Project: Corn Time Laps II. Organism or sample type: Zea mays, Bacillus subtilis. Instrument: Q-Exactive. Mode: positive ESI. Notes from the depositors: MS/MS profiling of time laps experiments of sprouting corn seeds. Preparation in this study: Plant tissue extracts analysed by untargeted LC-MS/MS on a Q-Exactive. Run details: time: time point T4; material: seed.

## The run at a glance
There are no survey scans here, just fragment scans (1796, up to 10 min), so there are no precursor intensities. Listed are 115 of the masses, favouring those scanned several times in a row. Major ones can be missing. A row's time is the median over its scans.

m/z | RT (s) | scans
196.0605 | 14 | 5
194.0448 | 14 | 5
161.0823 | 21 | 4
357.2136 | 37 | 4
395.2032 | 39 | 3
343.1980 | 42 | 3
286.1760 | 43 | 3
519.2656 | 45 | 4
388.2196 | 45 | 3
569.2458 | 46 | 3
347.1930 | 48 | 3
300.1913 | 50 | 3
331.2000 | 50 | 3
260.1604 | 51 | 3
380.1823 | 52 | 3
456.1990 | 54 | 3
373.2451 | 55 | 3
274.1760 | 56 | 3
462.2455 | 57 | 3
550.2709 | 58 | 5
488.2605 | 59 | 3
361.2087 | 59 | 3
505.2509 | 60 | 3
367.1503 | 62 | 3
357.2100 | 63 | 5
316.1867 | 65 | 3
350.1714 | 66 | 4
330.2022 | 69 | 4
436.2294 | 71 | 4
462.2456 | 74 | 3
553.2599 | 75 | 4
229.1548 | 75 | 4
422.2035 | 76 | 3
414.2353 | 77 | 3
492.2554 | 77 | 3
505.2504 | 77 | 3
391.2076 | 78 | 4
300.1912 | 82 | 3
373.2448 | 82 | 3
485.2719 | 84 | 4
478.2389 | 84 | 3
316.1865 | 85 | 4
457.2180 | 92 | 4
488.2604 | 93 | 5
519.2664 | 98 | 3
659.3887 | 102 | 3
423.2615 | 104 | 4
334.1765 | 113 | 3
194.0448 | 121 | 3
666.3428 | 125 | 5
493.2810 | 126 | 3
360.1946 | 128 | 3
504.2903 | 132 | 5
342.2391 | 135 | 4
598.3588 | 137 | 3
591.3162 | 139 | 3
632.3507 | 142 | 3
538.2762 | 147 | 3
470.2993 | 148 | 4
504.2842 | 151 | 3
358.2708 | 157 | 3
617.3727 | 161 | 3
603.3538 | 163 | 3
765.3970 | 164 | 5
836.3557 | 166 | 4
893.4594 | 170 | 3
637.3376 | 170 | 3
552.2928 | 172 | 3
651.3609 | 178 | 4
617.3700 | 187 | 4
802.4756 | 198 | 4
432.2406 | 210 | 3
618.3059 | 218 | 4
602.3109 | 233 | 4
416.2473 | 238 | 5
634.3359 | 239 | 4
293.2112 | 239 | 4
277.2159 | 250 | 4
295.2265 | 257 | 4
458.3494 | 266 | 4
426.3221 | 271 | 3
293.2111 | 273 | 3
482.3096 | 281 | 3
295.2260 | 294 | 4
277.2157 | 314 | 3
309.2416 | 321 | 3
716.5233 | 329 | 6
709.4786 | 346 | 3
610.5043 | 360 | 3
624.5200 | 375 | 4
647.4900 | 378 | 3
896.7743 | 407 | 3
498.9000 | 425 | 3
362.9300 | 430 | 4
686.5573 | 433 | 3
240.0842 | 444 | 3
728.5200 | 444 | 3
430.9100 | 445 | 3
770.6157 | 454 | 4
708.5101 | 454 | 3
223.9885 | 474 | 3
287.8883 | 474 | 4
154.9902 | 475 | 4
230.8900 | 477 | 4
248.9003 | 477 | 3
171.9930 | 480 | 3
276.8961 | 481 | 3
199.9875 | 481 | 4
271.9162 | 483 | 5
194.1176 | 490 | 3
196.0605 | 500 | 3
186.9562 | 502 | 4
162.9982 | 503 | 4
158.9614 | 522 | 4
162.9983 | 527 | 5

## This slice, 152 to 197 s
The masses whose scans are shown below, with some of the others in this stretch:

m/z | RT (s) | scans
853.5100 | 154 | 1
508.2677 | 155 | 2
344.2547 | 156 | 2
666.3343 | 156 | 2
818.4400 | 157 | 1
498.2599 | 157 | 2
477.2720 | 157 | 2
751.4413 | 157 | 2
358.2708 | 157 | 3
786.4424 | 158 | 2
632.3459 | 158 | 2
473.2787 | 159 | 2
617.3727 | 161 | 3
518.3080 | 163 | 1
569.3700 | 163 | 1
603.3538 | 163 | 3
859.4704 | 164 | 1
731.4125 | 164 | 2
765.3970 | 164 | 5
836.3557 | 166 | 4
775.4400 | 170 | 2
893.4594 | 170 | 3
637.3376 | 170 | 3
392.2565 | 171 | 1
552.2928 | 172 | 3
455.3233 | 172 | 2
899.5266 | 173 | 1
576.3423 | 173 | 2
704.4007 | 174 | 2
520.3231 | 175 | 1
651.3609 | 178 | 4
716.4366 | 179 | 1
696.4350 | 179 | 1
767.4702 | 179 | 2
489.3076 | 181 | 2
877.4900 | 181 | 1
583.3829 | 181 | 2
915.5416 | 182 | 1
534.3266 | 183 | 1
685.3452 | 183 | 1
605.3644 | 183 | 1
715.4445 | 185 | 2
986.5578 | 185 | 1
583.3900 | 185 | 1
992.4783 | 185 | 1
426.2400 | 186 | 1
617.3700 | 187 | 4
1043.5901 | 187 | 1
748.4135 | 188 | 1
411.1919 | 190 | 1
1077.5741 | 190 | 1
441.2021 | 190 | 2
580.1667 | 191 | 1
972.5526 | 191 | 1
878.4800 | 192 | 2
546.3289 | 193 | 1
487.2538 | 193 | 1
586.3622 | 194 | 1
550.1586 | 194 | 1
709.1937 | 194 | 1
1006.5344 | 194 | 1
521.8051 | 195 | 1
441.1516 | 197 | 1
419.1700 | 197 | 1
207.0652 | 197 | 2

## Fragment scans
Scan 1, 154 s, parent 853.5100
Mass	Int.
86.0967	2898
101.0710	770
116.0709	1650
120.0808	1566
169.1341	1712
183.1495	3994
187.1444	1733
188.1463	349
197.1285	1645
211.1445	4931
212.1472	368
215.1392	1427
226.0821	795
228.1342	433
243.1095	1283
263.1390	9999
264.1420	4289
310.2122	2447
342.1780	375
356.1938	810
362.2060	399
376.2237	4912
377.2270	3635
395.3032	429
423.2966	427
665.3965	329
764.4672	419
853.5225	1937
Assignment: Low-mass fragments fit 169.1341 C9H17N2O+, 120.0808 C8H10N+, 116.0709 C5H10NO2+, 101.0710 C4H9N2O+, 86.0967 C5H12N+. No confident formula. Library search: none.

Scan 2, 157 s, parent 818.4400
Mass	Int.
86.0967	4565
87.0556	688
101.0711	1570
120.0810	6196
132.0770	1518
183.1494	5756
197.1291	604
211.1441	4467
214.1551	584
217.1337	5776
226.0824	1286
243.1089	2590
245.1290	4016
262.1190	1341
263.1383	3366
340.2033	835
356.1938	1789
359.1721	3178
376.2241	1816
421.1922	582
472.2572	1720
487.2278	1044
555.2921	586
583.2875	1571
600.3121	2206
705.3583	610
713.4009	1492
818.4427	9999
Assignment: Low-mass fragments fit 120.0810 C8H10N+, 101.0711 C4H9N2O+, 87.0556 C3H7N2O+, 86.0967 C5H12N+. No confident formula. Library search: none.

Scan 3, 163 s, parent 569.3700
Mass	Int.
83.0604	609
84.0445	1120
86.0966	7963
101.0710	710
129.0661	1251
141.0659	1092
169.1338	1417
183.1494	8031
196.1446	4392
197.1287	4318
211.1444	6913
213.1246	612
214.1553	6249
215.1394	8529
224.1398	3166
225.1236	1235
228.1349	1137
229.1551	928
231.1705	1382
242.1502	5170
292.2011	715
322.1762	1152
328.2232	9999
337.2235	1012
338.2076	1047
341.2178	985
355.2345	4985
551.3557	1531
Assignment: Low-mass fragments fit 169.1338 C9H17N2O+, 141.0659 C6H9N2O2+, 129.0661 C5H9N2O2+, 101.0710 C4H9N2O+, 86.0966 C5H12N+, 84.0445 C4H6NO+, 83.0604 C4H7N2+. Formula candidates: C32H49N4O5+ 0.23. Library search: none.

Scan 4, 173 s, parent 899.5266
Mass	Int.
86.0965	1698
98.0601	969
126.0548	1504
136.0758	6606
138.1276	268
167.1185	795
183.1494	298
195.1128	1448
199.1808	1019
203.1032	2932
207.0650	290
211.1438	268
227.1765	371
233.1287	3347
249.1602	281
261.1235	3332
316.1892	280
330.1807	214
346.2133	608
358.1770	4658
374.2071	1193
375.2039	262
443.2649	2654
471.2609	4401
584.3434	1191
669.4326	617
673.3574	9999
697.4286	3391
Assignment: Low-mass fragments fit 167.1185 C9H15N2O+, 136.0758 C8H10NO+, 86.0965 C5H12N+. No confident formula. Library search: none.

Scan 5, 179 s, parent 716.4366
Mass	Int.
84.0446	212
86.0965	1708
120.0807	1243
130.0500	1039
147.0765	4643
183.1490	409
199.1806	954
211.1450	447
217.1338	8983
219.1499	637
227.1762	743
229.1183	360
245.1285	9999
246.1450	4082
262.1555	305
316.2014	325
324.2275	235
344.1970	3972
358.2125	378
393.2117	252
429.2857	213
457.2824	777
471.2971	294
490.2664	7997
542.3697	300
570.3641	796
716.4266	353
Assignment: Ion C36H58N7O8+, likely [M+H]+ of C36H57N7O8; structure open. Estimated probability 0.88. Class: Polypeptides.
Peak formulas, by exact mass:
  716.4266: C36H58N7O8+ (precursor)
  490.2664: C24H36N5O6+
  344.1970: C19H26N3O3+
  245.1285: C14H17N2O2+
  227.1762: C12H23N2O2+
  219.1499: C13H19N2O+
  217.1338: C13H17N2O+
  211.1450: C11H19N2O2+
  199.1806: C11H23N2O+
  183.1490: C10H19N2O+
  147.0765: C5H11N2O3+
  130.0500: C5H8NO3+
  120.0807: C8H10N+
  86.0965: C5H12N+

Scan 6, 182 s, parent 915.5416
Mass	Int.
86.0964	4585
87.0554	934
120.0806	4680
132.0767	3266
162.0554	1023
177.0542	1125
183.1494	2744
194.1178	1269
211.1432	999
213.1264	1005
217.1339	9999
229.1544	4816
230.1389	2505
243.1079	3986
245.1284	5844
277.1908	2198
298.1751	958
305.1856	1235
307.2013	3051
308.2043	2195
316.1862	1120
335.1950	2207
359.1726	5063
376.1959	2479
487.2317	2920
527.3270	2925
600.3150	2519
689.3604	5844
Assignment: Low-mass fragments fit 120.0806 C8H10N+, 87.0554 C3H7N2O+, 86.0964 C5H12N+. No confident formula. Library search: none.

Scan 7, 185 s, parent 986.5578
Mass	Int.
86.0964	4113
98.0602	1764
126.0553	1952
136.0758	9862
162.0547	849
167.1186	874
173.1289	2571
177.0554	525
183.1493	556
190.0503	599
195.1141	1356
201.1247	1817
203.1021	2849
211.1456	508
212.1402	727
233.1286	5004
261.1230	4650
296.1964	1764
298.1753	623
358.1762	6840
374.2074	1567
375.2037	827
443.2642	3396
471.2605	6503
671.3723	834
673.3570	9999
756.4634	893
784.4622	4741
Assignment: Low-mass fragments fit 167.1186 C9H15N2O+, 136.0758 C8H10NO+, 126.0553 C6H8NO2+, 98.0602 C5H8NO+, 86.0964 C5H12N+. No confident formula. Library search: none.

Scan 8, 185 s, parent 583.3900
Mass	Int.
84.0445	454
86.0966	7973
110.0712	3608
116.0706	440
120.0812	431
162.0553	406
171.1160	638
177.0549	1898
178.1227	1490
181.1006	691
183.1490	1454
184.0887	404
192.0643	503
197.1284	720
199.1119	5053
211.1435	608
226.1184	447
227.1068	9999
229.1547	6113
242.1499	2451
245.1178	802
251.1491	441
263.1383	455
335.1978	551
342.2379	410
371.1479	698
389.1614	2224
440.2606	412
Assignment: Low-mass fragments fit 171.1160 C13H15+, 110.0712 C5H8N3+, 86.0966 C5H12N+. No confident formula. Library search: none.

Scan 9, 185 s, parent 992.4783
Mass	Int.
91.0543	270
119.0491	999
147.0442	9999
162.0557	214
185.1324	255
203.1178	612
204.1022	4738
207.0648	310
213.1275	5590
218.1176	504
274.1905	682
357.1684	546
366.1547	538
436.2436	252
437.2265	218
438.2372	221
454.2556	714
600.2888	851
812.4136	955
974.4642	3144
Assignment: Ion formula probably C54H62N11O8+. This ion alone may not settle the call. Estimated probability 0.73.
Peak formulas, by exact mass:
  974.4642: C54H60N11O7+ (H2O lost)
  274.1905: C16H24N3O+
  218.1176: C13H16NO2+
  213.1275: C15H17O+
  204.1022: C12H14NO2+
  203.1178: C12H15N2O+
  147.0442: C9H7O2+
  119.0491: C8H7O+

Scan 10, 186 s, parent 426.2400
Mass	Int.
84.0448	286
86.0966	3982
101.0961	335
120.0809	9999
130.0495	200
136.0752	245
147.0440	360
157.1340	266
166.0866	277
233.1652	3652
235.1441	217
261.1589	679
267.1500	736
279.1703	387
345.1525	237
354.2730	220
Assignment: Ion C24H32N3O4+, likely [M+H]+ of C24H31N3O4; structure open. Estimated probability 0.99. Class: Polypeptides.
Possible structures for C24H31N3O4 [M+H]+ (probability):
  Phe-Leu-Phe, CC(C)CC(NC(=O)C(N)Cc1ccccc1)C(=O)NC(Cc1ccccc1)C(=O)O (0.25)
  Leu-Phe-Phe, CC(C)CC(N)C(=O)NC(Cc1ccccc1)C(=O)NC(Cc1ccccc1)C(=O)O (0.14)
  Phe-Phe-Leu, CC(C)CC(NC(=O)C(Cc1ccccc1)NC(=O)C(N)Cc1ccccc1)C(=O)O (0.04)
  Phe-Ile-Phe, CCC(C)C(NC(=O)C(N)Cc1ccccc1)C(=O)NC(Cc1ccccc1)C(=O)O (0.03)
  something else (0.54)
Peak formulas, by exact mass:
  267.1500: C17H19N2O+
  261.1589: C15H21N2O2+
  233.1652: C14H21N2O+
  120.0809: C8H10N+
  86.0966: C5H12N+

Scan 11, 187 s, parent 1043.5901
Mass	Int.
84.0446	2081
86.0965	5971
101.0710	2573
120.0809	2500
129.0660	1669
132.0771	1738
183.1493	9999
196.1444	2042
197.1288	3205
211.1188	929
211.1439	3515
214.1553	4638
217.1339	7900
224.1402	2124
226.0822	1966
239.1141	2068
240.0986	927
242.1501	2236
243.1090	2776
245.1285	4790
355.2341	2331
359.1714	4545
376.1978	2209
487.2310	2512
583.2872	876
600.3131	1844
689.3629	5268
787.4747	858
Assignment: Low-mass fragments fit 129.0660 C5H9N2O2+, 120.0809 C8H10N+, 101.0710 C4H9N2O+, 86.0965 C5H12N+, 84.0446 C4H6NO+. No confident formula. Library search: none.

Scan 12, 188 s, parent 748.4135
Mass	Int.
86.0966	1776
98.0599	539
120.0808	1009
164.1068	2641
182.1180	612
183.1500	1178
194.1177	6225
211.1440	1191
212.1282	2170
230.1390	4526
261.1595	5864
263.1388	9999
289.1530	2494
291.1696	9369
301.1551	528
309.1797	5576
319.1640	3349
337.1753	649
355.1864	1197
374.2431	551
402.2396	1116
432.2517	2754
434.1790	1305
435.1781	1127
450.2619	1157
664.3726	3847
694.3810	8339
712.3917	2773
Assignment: Precursor loses 2 H2O to 712.3917, 3 H2O to 694.3810. Low-mass fragments fit 120.0808 C8H10N+, 86.0966 C5H12N+. No confident formula. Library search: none.

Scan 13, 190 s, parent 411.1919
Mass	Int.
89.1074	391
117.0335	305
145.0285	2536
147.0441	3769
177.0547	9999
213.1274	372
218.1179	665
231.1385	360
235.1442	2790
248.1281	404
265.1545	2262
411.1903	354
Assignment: [M+H]+ of C23H26N2O5, probably COc1cc(C=CC(=O)NCCCCNC(=O)C=Cc2ccc(O)cc2)ccc1O. Estimated probability 0.73. Class: Cinnamic acids and derivatives.
Possible structures for C23H26N2O5 [M+H]+ (probability):
  COc1cc(C=CC(=O)NCCCCNC(=O)C=Cc2ccc(O)cc2)ccc1O (0.73)
  Coumaroyl feruloylputrescine, COc1cc(C=CC(=O)N(CCCCN)C(=O)C=Cc2ccc(O)cc2)ccc1O (0.04)
  something else (0.23)
Peak formulas, by exact mass:
  411.1903: C23H27N2O5+ (precursor)
  265.1545: C14H21N2O3+
  248.1281: C14H18NO3+ from *CCCCNC(=O)C=Cc1ccc(O)c(OC)c1
  235.1442: C13H19N2O2+ from *NCCCCNC(=O)C=Cc1ccc(O)cc1
  218.1179: C13H16NO2+ from *CCCCNC(=O)C=Cc1ccc(O)cc1
  177.0547: C10H9O3+ feruloyl acylium
  147.0441: C9H7O2+ coumaroyl acylium
  145.0285: C9H5O2+

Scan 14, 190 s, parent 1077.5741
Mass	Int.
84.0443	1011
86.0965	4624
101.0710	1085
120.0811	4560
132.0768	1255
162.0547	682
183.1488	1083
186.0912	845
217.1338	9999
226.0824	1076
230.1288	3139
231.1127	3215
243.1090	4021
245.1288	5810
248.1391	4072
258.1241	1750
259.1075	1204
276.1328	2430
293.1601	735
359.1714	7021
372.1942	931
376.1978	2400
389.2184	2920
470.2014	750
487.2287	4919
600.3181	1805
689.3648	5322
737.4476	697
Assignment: Low-mass fragments fit 120.0811 C8H10N+, 101.0710 C4H9N2O+, 86.0965 C5H12N+, 84.0443 C4H6NO+. No confident formula. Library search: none.

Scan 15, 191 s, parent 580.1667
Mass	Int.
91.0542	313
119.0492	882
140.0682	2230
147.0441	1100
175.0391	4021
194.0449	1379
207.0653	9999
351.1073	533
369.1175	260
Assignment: Ion C26H30NO14+, likely [M+H]+ of C26H29NO14; structure open. Estimated probability 0.75.
Peak formulas, by exact mass:
  351.1073: C17H19O8+
  207.0653: C11H11O4+
  194.0449: C9H8NO4+
  175.0391: C10H7O3+
  147.0441: C9H7O2+
  119.0492: C8H7O+

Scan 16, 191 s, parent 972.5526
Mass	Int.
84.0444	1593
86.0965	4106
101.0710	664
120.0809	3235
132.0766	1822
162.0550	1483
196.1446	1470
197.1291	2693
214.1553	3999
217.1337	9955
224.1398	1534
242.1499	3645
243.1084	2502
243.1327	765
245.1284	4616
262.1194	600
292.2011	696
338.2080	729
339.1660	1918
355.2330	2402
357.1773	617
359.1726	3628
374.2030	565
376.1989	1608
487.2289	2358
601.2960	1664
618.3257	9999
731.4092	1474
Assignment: Low-mass fragments fit 120.0809 C8H10N+, 101.0710 C4H9N2O+, 86.0965 C5H12N+, 84.0444 C4H6NO+. No confident formula. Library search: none.

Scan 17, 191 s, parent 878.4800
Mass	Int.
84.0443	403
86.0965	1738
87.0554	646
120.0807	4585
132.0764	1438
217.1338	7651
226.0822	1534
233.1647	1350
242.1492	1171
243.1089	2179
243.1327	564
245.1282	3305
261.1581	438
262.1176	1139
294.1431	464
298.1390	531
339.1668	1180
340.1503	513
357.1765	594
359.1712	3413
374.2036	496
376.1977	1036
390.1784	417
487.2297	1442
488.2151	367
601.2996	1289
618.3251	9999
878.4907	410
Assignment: Ion C44H64N9O10+, likely [M+H]+ of C44H63N9O10; structure open. Estimated probability 0.84.
Peak formulas, by exact mass:
  298.1390: C13H20N3O5+
  294.1431: C10H16N9O2+
  261.1581: C11H17N8+
  245.1282: C14H17N2O2+
  242.1492: C11H20N3O3+
  233.1647: C14H21N2O+
  226.0822: C9H12N3O4+
  217.1338: C13H17N2O+
  132.0764: C4H10N3O2+
  120.0807: C8H10N+
  87.0554: C3H7N2O+
  86.0965: C5H12N+
  84.0443: C4H6NO+

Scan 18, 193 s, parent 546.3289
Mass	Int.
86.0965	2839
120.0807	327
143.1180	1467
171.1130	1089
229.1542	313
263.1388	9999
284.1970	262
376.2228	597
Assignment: Ion C28H44N5O6+, likely [M+H]+ of C28H43N5O6; structure open. Estimated probability 0.86.
Peak formulas, by exact mass:
  376.2228: C20H30N3O4+
  263.1388: C14H19N2O3+
  171.1130: C8H15N2O2+
  143.1180: C7H15N2O+
  86.0965: C5H12N+

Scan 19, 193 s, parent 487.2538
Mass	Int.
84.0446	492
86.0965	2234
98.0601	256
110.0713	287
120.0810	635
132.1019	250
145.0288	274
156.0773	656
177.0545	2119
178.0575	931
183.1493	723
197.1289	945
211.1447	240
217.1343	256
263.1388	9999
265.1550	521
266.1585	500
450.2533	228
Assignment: Ion formula probably C25H35N4O6+. A better scan would help confirm this. Estimated probability 0.77.
Peak formulas, by exact mass:
  265.1550: C14H21N2O3+
  263.1388: C14H19N2O3+
  197.1289: C10H17N2O2+
  183.1493: C10H19N2O+
  177.0545: C10H9O3+
  156.0773: C6H10N3O2+
  120.0810: C8H10N+
  86.0965: C5H12N+
  84.0446: C4H6NO+

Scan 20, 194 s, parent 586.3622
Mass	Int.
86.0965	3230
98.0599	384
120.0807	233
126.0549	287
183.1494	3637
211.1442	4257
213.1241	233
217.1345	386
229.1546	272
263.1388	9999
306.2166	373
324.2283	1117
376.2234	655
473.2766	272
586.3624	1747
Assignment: Tentatively CC(C)CC(N)C(=O)N1CCCC1C(=O)NC(CC(C)C)C(=O)N1CCCC1C(=O)NC(Cc1ccccc1)C(=O)O or a related isomer (C31H47N5O6, [M+H]+). Estimated probability 0.52.
Possible structures for C31H47N5O6 [M+H]+ (probability):
  CC(C)CC(N)C(=O)N1CCCC1C(=O)NC(CC(C)C)C(=O)N1CCCC1C(=O)NC(Cc1ccccc1)C(=O)O (0.34)
  something else (0.66)
Peak formulas, by exact mass:
  586.3624: C31H48N5O6+ (precursor)
  376.2234: C20H30N3O4+
  324.2283: C17H30N3O3+
  263.1388: C14H19N2O3+
  211.1442: C11H19N2O2+
  183.1494: C10H19N2O+
  86.0965: C5H12N+

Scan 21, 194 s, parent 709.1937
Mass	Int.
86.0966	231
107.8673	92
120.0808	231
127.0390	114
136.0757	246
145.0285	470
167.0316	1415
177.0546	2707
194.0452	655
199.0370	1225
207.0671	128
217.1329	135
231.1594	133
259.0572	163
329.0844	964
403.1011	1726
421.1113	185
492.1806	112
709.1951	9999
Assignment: Ion C30H38NaO18+, likely [M+Na]+ of C30H38O18; structure open. Estimated probability 0.97. Class: Carboxylic acids and derivatives.
Possible structures for C30H38O18 [M+Na]+ (probability):
  COc1cc(C=CC(=O)OC2C(O)C(CO)OC2(COC(C)=O)OC2OC(COC(C)=O)C(O)C(OC(C)=O)C2OC(C)=O)ccc1O (0.19)
  COc1cc(C=CC(=O)OCC2OC(COC(C)=O)(OC3OC(COC(C)=O)C(OC(C)=O)C(O)C3OC(C)=O)C(O)C2O)ccc1O (0.17)
  something else (0.64)
Peak formulas, by exact mass:
  709.1951: C30H38NaO18+ (precursor)
  329.0844: C12H18NaO9+
  259.0572: C12H12NaO5+
  231.1594: C12H23O4+
  199.0370: C10H8NaO3+
  177.0546: C10H9O3+
  167.0316: C6H8NaO4+
  145.0285: C9H5O2+
  127.0390: C6H7O3+

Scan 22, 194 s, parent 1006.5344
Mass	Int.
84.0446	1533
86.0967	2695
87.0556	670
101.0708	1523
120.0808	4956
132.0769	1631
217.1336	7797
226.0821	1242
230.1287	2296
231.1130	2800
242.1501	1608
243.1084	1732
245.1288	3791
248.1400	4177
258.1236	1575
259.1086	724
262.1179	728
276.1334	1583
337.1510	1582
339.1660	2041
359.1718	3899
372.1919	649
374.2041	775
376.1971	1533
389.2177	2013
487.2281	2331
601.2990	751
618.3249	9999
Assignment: Low-mass fragments fit 120.0808 C8H10N+, 101.0708 C4H9N2O+, 87.0556 C3H7N2O+, 86.0967 C5H12N+, 84.0446 C4H6NO+. No confident formula. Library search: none.

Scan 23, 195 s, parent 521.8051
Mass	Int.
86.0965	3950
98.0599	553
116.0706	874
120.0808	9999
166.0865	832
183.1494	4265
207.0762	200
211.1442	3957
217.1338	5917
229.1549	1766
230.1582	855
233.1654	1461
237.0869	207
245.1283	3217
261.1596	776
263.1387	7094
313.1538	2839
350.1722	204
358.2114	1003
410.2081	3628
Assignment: Low-mass fragments fit 120.0808 C8H10N+, 116.0706 C5H10NO2+, 86.0965 C5H12N+. No confident formula. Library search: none.

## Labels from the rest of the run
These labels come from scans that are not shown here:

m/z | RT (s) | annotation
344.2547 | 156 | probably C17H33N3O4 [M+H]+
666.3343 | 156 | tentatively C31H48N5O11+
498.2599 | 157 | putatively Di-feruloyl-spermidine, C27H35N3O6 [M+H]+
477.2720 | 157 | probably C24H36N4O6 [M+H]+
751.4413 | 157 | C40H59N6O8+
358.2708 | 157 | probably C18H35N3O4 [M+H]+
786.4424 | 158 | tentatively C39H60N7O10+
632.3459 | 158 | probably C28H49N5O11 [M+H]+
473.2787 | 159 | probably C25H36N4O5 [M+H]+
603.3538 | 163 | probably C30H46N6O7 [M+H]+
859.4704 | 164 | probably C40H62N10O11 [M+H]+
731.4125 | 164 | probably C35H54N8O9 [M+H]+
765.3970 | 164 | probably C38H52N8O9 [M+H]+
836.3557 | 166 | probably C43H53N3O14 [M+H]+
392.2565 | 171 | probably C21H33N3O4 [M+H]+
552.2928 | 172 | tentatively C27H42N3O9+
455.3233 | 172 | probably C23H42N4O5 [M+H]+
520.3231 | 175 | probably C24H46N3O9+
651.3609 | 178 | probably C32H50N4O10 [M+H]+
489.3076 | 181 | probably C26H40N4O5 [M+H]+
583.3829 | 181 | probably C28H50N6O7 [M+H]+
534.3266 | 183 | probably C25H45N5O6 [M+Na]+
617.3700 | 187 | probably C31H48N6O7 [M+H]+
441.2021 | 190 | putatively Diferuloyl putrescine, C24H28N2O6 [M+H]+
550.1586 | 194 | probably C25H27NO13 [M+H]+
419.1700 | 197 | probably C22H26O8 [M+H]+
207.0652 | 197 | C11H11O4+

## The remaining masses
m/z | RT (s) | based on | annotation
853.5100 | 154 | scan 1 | unlabelled
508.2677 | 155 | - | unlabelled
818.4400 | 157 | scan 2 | unlabelled
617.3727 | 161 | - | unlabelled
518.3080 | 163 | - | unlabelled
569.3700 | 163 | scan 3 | unlabelled
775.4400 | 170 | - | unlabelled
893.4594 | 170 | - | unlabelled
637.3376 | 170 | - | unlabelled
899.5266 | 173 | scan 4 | unlabelled
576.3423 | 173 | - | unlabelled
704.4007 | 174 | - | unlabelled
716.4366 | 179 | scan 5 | probably C36H57N7O8 [M+H]+
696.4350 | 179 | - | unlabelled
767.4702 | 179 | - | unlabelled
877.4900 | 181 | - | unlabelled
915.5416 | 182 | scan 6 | unlabelled
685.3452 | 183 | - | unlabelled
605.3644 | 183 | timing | probably [M+Na]+ of the molecule that gives 583.3829 (C28H50N6O7)
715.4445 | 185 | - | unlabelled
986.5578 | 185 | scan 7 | unlabelled
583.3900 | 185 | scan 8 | unlabelled
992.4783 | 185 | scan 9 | tentatively C54H62N11O8+
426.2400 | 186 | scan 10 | probably C24H31N3O4 [M+H]+
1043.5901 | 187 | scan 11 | unlabelled
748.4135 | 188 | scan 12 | unlabelled
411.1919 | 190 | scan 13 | likely COc1cc(C=CC(=O)NCCCCNC(=O)C=Cc2ccc(O)cc2)ccc1O, C23H26N2O5 [M+H]+
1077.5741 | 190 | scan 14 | unlabelled
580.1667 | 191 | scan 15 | probably C26H29NO14 [M+H]+
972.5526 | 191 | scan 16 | unlabelled
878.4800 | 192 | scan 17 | probably C44H63N9O10 [M+H]+
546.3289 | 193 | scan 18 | probably C28H43N5O6 [M+H]+
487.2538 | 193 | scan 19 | tentatively C25H35N4O6+
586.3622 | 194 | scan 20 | tentatively CC(C)CC(N)C(=O)N1CCCC1C(=O)NC(CC(C)C)C(=O)N1CCCC1C(=O)NC(Cc1ccccc1)C(=O)O or an isomer, C31H47N5O6 [M+H]+
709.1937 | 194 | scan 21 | probably C30H38O18 [M+Na]+
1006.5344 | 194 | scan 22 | unlabelled
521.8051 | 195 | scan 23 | unlabelled
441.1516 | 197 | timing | probably [M+Na]+ of the molecule that gives 419.1700 (C22H26O8)

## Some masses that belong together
- At 181 s, 2 masses probably come from one molecule, C28H50N6O7: 583.3829 [M+H]+ and 605.3644 [M+Na]+.
- At 197 s, 2 masses probably come from one molecule, C22H26O8: 419.1700 [M+H]+ and 441.1516 [M+Na]+.